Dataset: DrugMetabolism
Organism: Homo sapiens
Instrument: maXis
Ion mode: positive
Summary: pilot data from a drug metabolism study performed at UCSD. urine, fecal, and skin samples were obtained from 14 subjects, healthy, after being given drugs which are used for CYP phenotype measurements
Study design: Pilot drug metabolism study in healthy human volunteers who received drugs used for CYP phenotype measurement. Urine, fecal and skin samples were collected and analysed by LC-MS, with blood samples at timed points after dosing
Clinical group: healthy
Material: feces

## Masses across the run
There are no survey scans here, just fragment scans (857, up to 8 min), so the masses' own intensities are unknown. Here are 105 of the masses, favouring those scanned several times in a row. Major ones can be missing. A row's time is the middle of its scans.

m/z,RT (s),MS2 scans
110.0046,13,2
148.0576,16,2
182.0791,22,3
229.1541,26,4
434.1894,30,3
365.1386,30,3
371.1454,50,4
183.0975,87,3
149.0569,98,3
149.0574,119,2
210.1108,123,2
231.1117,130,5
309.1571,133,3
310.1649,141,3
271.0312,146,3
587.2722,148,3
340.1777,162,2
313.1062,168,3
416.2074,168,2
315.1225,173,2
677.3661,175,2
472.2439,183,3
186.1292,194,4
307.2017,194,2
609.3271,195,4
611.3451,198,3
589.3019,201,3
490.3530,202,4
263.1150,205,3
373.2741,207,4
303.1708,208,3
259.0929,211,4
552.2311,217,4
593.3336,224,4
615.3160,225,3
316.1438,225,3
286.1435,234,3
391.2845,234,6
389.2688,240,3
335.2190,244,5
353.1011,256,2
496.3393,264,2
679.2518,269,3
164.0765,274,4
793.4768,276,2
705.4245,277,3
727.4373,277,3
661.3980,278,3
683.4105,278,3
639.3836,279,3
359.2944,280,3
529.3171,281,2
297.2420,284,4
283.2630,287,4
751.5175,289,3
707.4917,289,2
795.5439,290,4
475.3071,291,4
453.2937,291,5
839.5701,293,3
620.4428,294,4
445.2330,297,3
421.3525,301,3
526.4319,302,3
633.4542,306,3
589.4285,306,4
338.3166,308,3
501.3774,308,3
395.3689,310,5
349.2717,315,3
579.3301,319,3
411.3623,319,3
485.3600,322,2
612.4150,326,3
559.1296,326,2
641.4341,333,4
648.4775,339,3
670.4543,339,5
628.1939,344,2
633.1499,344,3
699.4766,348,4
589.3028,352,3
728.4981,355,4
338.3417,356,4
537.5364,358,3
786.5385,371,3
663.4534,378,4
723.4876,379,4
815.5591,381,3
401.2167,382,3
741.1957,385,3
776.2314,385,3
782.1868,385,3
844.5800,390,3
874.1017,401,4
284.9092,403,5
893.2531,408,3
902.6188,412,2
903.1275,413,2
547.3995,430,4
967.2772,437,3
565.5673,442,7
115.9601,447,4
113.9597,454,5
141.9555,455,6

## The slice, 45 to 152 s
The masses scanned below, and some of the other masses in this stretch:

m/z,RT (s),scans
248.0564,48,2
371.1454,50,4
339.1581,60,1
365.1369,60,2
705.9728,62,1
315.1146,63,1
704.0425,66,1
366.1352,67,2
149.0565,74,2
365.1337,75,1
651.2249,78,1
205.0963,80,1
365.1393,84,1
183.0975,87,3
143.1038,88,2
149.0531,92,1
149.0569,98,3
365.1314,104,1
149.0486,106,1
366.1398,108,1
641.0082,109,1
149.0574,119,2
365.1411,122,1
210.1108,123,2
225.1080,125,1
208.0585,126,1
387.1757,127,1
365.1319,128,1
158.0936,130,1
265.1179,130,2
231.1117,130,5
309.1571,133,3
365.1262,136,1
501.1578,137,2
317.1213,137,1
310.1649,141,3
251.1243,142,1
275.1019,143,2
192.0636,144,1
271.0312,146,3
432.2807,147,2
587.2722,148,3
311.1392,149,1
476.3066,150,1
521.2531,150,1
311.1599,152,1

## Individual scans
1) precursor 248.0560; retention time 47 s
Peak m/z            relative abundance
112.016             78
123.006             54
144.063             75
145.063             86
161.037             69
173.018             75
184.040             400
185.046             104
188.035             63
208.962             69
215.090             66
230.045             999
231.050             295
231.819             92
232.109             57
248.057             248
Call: Best ion formula, uncertain: C9H14NO5S+. A better scan would help confirm this. Confidence 0.71.
Peaks:
  248.057: precursor
  230.045: C9H12NO4S+ (loss of H2O)
  188.035: C7H10NO3S+ (loss of C2H4O2)

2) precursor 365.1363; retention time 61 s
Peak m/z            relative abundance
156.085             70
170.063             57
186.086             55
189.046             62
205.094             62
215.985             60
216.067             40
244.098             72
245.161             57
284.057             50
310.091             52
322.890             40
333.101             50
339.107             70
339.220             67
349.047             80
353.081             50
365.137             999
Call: Best ion formula, uncertain: C20H22NaO5+. This ion alone may not settle the call.

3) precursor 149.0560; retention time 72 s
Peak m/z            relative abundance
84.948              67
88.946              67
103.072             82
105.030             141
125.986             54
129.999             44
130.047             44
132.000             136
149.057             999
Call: Best ion formula, uncertain: C7H10NaO2+. A better scan would help confirm this.

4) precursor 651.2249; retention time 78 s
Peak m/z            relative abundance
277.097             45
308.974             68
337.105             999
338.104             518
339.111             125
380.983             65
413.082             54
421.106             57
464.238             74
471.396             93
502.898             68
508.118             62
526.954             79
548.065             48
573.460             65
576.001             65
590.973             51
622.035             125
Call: The ion is C36H36NaO10+. A better scan would help confirm this. Confidence 0.91.

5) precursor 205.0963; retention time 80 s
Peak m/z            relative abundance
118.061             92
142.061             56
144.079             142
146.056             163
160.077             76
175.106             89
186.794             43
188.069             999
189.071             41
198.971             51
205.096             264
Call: [M+H]+ of C11H12N2O2, probably Tryptophan, NC(Cc1c[nH]c2ccccc12)C(=O)O. Confidence 0.87. Likely class: Indoles and derivatives. A better scan would help confirm this.
Peaks:
  205.096: precursor
  188.069: C11H10NO2+ (loss of NH3)
  144.079: C10H10N+ (loss of CH3NO2)
Ranked candidates for C11H12N2O2 [M+H]+:
  Tryptophan, NC(Cc1c[nH]c2ccccc12)C(=O)O, p=87%
  other, p=13%

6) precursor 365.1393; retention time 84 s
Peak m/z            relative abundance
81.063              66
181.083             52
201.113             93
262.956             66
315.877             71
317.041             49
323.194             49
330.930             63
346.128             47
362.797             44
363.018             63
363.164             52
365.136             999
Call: Best ion formula, uncertain: C20H22NaO5+. This ion alone may not settle the call.

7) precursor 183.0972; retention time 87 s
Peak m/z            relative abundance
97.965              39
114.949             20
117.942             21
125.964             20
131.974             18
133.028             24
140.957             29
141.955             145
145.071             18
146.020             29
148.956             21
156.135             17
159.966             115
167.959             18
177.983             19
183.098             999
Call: Reads as inorganic or metal-containing ion. A better scan would help confirm this. Confidence 0.65.

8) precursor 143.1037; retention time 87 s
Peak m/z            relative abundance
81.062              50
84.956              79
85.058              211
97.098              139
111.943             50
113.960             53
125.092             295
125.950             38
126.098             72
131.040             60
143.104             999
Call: Best ion formula, uncertain: C6H16NaO2+. This ion alone may not settle the call.

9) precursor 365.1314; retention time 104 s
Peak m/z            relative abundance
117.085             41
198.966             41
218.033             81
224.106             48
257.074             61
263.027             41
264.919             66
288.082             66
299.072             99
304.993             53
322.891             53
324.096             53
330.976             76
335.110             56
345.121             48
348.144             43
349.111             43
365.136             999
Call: Best ion formula, uncertain: C20H22NaO5+. This ion alone may not settle the call.

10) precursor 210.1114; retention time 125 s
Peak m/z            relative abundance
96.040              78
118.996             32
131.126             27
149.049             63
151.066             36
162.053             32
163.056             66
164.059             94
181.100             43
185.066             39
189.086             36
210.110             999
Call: Best ion formula, uncertain: C11H16NO3+. A better scan would help confirm this.

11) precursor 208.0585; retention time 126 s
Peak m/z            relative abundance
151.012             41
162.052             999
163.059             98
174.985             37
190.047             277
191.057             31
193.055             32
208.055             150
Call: The ion is C10H10NO4+. A better scan would help confirm this.

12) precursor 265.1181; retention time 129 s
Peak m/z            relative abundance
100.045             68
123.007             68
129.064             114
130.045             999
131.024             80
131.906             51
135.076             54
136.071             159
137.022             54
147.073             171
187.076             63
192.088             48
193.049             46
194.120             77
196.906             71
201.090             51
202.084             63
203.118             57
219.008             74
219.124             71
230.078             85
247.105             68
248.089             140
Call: The ion is C13H17N2O4+. Much of the strong signal is not assigned to this ion.

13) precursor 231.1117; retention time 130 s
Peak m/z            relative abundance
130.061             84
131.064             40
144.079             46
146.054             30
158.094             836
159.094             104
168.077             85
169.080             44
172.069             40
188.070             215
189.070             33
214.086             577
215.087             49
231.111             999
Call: [M+H]+ of Tetrahydroharman-3-carboxylic acid (C13H14N2O2); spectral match. CC1NC(C(=O)O)Cc2c1[nH]c1ccccc21. Compound class: Harmala alkaloids.
Peaks:
  231.111: precursor
  214.086: C13H12NO2+ (loss of NH3)
  188.070: C11H10NO2+ (loss of C2H5N)
  158.094: C11H12N+ (loss of C2H3NO2)
  144.079: C10H10N+ (loss of C3H5NO2)

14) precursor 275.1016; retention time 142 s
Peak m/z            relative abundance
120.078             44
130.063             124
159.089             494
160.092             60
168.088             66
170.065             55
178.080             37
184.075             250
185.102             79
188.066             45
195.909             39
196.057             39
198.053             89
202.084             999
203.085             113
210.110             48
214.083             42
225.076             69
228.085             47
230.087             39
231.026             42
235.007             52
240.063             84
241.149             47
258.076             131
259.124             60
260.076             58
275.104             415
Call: Likely formula C14H14N2O4 ([M+H]+, ion C14H15N2O4+). Confidence 0.93. Likely class: Harmala alkaloids.
Peaks:
  275.104: precursor
  258.076: C14H12NO4+ (loss of NH3)
  240.063: C14H10NO3+ (loss of H2O + NH3)
  202.084: C12H12NO2+ (loss of C2H3NO2)
  198.053: C12H8NO2+ (loss of C2H7NO2)
  130.063: C9H8N+
Ranked candidates for C14H14N2O4 [M+H]+:
  CC1(C(=O)O)NC(C(=O)O)Cc2c1[nH]c1ccccc21, p=23%
  O=C(O)CC1NC(C(=O)O)Cc2c1[nH]c1ccccc21 (in silico), p=10%
  other, p=67%

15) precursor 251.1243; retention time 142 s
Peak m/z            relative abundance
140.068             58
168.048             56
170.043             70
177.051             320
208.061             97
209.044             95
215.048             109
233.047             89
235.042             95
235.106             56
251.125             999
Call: Best ion formula, uncertain: C12H20NaO4+. This ion alone may not settle the call.

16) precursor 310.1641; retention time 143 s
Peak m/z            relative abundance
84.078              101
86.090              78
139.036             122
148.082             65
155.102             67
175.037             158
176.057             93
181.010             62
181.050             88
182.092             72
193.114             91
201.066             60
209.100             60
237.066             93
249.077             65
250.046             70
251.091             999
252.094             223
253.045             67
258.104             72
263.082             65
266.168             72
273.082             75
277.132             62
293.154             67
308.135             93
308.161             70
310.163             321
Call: Best ion formula, uncertain: C16H24NO5+. Confidence 0.89. Likely class: Cinnamic acids and derivatives.
Peaks:
  310.163: precursor
  251.091: C13H15O5+ (loss of C3H9N)
  181.050: C9H9O4+

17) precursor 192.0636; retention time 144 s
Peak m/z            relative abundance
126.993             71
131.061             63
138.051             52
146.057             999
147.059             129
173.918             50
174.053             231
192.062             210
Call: The ion is C10H10NO3+. A better scan would help confirm this.

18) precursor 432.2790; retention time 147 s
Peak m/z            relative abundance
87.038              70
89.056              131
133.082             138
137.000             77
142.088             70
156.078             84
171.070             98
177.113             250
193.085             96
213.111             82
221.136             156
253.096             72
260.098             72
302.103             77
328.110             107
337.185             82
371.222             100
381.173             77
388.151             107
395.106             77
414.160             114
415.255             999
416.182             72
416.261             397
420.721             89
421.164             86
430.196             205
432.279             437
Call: Best ion formula, uncertain: C18H42NO10+. This ion alone may not settle the call. Confidence 0.88.
Peaks:
  432.279: precursor
  415.255: C18H39O10+ (loss of NH3)
  371.222: C16H35O9+ (loss of C2H7NO)
  337.185: C15H29O8+
  260.098: C7H18NO9+
  221.136: C10H21O5+
  213.111: C11H17O4+
  193.085: C11H13O3+
  177.113: C8H17O4+

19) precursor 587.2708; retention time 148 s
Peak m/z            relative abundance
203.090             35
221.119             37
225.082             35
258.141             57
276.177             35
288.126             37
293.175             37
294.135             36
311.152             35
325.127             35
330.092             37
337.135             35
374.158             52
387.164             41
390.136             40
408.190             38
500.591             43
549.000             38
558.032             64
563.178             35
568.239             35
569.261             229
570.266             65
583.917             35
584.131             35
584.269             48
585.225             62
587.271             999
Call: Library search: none. Formula candidates: C29H39N4O9+ 0.11. Precursor loses H2O to 569.261.

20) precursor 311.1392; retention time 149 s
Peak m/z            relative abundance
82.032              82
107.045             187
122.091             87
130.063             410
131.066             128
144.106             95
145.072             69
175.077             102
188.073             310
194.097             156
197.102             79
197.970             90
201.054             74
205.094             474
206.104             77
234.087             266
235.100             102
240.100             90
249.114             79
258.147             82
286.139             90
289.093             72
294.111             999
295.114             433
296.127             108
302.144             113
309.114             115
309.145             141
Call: Best ion formula, uncertain: C18H19N2O3+. Confidence 0.84.
Peaks:
  294.111: C18H16NO3+ (loss of NH3)
  240.100: C15H14NO2+ (loss of C3H5NO)
  205.094: C11H13N2O2+
  201.054: C12H9O3+
  194.097: C14H12N+
  130.063: C9H8N+
  107.045: C2H7N2O3+

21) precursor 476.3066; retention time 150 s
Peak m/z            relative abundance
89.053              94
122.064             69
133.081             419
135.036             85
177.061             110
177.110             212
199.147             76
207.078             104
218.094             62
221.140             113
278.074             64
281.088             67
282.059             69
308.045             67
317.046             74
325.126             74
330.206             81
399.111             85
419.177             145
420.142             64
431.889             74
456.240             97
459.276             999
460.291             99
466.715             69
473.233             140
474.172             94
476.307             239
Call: [M+NH4]+ of C20H42O11, probably decaethylene glycol, OCCOCCOCCOCCOCCOCCOCCOCCOCCOCCO. A better scan would help confirm this. Confidence 0.79.
Peaks:
  476.307: precursor
  459.276: C20H43O11+ (loss of NH3)
  207.078: C15H11O+
  199.147: C15H19+
  177.110: C8H17O4+
Ranked candidates for C20H42O11 [M+NH4]+:
  decaethylene glycol, OCCOCCOCCOCCOCCOCCOCCOCCOCCOCCO, p=79%
  COC(COCCOCCOCCOCCOCCOCCOCCOCCO)OC, p=3%
  other, p=18%

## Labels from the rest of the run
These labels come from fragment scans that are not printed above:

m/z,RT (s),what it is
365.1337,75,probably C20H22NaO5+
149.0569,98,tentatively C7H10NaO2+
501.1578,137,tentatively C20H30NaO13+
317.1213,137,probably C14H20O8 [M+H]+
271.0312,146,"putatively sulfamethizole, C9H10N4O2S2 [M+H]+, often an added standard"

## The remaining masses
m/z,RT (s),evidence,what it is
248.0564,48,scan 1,tentatively C9H14NO5S+
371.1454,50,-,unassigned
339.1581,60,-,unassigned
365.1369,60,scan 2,tentatively C20H22NaO5+
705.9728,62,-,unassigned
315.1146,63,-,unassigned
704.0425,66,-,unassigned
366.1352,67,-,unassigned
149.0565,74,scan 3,tentatively C7H10NaO2+
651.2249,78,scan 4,probably C36H36NaO10+
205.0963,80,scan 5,"likely Tryptophan, C11H12N2O2 [M+H]+"
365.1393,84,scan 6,tentatively C20H22NaO5+
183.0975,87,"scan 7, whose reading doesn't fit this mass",unassigned
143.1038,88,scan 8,tentatively C6H16NaO2+
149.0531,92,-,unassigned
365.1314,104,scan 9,tentatively C20H22NaO5+
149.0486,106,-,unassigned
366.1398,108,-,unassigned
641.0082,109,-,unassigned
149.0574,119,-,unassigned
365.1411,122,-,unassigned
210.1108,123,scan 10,tentatively C11H16NO3+
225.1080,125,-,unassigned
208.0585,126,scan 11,probably C10H10NO4+
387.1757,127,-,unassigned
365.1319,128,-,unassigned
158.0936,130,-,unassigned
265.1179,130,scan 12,probably C13H17N2O4+ (the spectrum may be mixed)
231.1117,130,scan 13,"putatively Tetrahydroharman-3-carboxylic acid, C13H14N2O2 [M+H]+"
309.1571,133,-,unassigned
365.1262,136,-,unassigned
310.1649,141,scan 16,tentatively C16H24NO5+
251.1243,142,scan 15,tentatively C12H20NaO4+
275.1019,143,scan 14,probably C14H14N2O4 [M+H]+
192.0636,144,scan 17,probably C10H10NO3+
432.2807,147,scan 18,"tentatively C18H42NO10+, in a PEG-type series, so probably a contaminant"
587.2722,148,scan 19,unassigned
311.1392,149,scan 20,tentatively C18H19N2O3+
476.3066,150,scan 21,"likely decaethylene glycol, C20H42O11 [M+NH4]+, usually a lab contaminant"
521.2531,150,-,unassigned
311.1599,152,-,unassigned